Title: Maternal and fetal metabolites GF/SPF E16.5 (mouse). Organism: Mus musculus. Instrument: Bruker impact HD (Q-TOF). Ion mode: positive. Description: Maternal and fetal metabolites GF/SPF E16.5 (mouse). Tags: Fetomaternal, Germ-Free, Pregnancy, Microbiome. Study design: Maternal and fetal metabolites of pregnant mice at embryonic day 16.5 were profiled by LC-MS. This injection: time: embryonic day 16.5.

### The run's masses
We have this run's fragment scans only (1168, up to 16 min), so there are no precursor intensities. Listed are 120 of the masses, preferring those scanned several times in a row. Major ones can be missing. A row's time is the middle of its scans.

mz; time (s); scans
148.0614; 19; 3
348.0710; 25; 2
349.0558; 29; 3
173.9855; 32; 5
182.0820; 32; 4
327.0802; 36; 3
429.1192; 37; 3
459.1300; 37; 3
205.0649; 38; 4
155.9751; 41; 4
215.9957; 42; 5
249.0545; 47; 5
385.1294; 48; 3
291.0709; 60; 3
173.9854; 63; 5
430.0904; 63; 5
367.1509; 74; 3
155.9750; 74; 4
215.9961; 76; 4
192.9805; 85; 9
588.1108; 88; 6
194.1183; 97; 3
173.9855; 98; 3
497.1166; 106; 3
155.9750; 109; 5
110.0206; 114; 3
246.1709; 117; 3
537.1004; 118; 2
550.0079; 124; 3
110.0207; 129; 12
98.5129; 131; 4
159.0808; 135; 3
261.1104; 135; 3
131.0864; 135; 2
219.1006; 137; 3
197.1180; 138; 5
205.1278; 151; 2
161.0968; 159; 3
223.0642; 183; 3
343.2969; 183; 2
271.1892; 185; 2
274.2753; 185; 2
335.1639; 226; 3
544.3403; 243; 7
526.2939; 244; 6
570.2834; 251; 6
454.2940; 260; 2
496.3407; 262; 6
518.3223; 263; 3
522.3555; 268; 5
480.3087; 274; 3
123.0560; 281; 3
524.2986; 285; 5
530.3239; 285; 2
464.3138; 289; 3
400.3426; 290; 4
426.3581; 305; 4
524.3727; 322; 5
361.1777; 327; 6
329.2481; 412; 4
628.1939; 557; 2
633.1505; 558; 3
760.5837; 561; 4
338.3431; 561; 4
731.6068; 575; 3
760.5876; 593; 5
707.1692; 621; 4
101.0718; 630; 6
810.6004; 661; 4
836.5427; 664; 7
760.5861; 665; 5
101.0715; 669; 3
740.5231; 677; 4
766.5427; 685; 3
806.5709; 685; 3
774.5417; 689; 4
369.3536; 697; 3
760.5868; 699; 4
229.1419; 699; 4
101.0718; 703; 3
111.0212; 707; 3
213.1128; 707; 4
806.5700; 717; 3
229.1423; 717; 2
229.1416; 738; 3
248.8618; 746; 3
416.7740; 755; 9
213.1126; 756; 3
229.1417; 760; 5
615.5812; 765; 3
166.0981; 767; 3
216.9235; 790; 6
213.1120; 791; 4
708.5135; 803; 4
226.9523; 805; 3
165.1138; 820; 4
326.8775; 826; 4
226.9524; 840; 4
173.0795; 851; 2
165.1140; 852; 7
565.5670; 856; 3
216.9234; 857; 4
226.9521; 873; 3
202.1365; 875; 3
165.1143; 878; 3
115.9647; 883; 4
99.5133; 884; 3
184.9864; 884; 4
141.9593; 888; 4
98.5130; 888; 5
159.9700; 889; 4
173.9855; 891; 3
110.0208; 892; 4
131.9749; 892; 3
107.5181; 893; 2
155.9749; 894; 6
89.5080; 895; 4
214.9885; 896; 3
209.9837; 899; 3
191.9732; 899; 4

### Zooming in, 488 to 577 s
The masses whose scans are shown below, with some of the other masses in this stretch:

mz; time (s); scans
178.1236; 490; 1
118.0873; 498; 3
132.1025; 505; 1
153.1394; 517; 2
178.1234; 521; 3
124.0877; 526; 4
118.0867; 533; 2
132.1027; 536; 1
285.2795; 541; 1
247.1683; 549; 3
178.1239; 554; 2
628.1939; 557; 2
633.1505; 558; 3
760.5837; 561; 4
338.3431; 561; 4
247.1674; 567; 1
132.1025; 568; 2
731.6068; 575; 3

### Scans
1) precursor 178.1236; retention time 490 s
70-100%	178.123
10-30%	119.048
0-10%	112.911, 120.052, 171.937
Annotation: Best ion formula, uncertain: C11H16NO+. This scan alone may not settle the call.

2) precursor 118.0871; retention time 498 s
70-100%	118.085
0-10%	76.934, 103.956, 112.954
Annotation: Best ion formula, uncertain: C5H12NO2+. This scan alone may not settle the call.

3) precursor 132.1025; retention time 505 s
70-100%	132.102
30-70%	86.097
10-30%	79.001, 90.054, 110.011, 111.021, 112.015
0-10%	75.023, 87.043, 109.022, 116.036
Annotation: C6H14NO2+; most likely C6H13NO2 as [M+H]+. No structure assigned.

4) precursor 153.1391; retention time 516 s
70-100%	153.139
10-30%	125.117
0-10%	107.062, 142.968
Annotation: Best ion formula, uncertain: C9H17N2+.

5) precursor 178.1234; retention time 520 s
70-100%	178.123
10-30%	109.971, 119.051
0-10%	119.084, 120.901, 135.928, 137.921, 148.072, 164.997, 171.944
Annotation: Best ion formula, uncertain: C11H16NO+. This scan alone may not settle the call.

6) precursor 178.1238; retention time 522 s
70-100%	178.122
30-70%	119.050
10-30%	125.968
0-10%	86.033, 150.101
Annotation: Best ion formula, uncertain: C11H16NO+. This scan alone may not settle the call.

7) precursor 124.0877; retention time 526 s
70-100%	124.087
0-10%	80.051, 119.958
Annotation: Best ion formula, uncertain: C6H10N3+. This scan alone may not settle the call.

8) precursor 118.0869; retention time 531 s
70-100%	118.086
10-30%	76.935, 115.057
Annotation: Best ion formula, uncertain: C5H12NO2+. This scan alone may not settle the call.

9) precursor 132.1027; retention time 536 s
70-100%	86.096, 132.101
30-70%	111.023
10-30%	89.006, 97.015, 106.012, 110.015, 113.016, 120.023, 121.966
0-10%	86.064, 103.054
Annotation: C6H14NO2+; most likely C6H13NO2 as [M+H]+. No structure assigned.

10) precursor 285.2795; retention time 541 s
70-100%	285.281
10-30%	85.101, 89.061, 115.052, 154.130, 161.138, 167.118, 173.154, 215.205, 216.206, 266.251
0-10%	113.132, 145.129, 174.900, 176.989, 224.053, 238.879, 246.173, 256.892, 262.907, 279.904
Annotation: No annotation.

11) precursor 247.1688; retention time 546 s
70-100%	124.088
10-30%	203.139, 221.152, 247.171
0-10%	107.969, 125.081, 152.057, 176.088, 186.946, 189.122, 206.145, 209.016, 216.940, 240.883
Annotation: Best ion formula, uncertain: C16H23O2+. This scan alone may not settle the call. (p = 0.83).
Peaks: 221.152 C14H21O2+; 247.171 precursor

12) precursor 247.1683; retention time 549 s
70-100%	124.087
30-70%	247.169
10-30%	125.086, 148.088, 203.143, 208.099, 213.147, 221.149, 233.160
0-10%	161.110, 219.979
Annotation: Best ion formula, uncertain: C16H23O2+. (p = 0.85).
Peaks: 148.088 C10H12O+•; 203.143 C14H19O+; 247.169 precursor

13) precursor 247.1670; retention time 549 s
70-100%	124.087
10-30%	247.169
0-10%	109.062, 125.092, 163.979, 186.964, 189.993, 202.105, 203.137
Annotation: Best ion formula, uncertain: C16H23O2+. This scan alone may not settle the call. (p = 0.83)

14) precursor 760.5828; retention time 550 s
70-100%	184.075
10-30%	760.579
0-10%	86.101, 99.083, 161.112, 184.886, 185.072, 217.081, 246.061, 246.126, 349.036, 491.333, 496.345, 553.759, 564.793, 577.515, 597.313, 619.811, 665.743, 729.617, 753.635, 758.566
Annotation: C42H83NO8P+; most likely C42H82NO8P as [M+H]+. No structure assigned. (p = 0.98).
Peaks: 184.075 C12H10NO+; 760.579 precursor

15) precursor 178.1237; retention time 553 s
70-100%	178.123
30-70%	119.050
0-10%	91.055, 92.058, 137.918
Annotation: Best ion formula, uncertain: C11H16NO+. (p = 0.57).
Peaks: 91.055 C7H7+; 119.050 C8H7O+; 178.123 precursor

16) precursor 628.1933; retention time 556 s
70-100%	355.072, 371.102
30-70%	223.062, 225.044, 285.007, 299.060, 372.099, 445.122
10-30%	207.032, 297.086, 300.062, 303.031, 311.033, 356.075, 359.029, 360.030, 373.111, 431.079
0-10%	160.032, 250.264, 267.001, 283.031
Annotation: Likely siloxane background ion. (p = 0.95)

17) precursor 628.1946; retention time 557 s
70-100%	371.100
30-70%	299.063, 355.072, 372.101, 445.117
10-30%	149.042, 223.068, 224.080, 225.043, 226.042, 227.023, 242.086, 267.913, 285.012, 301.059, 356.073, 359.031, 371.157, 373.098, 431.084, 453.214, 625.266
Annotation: Likely siloxane background ion. This scan alone may not settle the call. (p = 0.93)

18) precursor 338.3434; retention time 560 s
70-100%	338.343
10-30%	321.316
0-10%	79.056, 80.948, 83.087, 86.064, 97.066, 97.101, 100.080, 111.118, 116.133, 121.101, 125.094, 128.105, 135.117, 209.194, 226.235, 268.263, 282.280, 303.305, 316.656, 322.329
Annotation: The ion is C22H44NO+. This scan alone may not settle the call.

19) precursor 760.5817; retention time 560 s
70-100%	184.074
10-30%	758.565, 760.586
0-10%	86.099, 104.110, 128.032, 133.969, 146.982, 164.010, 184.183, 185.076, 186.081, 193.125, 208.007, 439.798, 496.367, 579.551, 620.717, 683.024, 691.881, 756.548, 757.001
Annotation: Probably PC 34:1, C42H82NO8P, as [M+H]+. (p = 0.75)

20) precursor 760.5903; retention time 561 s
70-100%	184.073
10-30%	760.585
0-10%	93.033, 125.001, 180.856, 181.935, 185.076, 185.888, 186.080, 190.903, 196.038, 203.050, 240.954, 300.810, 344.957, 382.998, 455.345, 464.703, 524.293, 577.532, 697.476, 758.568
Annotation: C42H83NO8P+; most likely C42H82NO8P as [M+H]+. No structure assigned. (p = 0.89).
Peaks: 184.073 C5H15NO4P+; 760.585 precursor

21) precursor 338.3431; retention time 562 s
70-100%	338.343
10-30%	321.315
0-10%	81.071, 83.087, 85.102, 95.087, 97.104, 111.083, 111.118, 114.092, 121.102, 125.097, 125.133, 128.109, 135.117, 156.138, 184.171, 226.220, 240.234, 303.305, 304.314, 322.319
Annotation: Probably FA 22:1 amide, C22H43NO, as [M+H]+. This scan alone may not settle the call. (p = 0.81).
Peaks: 114.092 C6H12NO+; 121.102 C9H13+; 125.133 C9H17+; 135.117 C10H15+; 156.138 C9H18NO+; 303.305 C22H39+; 321.315 C22H41O+; 338.343 precursor

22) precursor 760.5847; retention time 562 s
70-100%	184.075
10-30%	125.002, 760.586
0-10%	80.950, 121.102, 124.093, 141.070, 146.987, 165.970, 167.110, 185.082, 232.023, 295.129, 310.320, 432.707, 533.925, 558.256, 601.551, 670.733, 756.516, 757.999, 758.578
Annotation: Fragments are those of a phosphatidylcholine. Mass fits PC 34:1, C42H82NO8P, as [M+H]+.
Peaks: 141.070 C11H9+; 184.075 C12H10NO+; 760.586 precursor

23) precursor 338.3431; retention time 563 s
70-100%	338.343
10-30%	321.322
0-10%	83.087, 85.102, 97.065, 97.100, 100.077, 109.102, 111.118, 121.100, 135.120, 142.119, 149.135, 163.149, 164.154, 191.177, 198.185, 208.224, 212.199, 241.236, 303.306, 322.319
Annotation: The ion is C22H44NO+. This scan alone may not settle the call.

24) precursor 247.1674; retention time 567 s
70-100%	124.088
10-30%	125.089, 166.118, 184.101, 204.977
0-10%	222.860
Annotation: Best ion formula, uncertain: C12H19N6+. This scan alone may not settle the call. (p = 0.72).
Peaks: 124.088 C6H10N3+

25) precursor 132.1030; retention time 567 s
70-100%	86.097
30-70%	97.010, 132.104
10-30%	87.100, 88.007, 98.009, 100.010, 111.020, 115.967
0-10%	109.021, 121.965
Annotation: Neutral losses: CH2O2 to 86.097.

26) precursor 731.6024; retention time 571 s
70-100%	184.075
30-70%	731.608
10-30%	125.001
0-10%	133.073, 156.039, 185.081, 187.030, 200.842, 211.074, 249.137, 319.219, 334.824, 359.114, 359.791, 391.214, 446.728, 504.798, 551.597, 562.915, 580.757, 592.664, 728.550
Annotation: [M+H]+ of SM 36:1;O2, C41H83N2O6P (rule-based lipid annotation).
Peaks: 211.074 C14H11O2+; 731.608 precursor

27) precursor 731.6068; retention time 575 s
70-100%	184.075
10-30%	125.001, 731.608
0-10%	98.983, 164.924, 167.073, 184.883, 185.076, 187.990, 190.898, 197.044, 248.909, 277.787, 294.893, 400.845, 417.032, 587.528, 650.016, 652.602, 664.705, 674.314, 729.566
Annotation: Level 3: SM 36:1;O2 | C41H83N2O6P | [M+H]+.

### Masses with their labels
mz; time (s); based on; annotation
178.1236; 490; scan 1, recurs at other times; tentatively C11H16NO+ (perhaps background, or a peak's tail)
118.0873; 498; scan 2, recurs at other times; tentatively C5H12NO2+ (perhaps background, or a peak's tail)
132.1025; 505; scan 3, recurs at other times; probably C6H13NO2 [M+H]+ (perhaps background, or a peak's tail)
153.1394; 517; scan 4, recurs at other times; tentatively C9H17N2+ (perhaps background, or a peak's tail)
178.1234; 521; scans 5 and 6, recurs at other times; tentatively C11H16NO+ (perhaps background, or a peak's tail)
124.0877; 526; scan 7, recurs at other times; tentatively C6H10N3+ (perhaps background, or a peak's tail)
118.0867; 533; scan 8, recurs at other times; tentatively C5H12NO2+ (perhaps background, or a peak's tail)
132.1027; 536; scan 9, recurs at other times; probably C6H13NO2 [M+H]+ (perhaps background, or a peak's tail)
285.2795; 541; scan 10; unknown
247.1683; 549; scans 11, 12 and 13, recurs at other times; tentatively C16H23O2+ (perhaps background, or a peak's tail)
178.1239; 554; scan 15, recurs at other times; tentatively C11H16NO+ (perhaps background, or a peak's tail)
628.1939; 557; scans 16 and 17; probably a siloxane background ion
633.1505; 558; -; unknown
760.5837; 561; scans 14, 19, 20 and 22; likely PC 34:1, C42H82NO8P [M+H]+
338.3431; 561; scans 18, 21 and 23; likely FA 22:1 amide, C22H43NO [M+H]+, usually a lab contaminant
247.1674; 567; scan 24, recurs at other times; tentatively C12H19N6+ (perhaps background, or a peak's tail)
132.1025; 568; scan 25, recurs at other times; unknown (perhaps background, or a peak's tail)
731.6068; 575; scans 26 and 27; SM 36:1;O2, C41H83N2O6P [M+H]+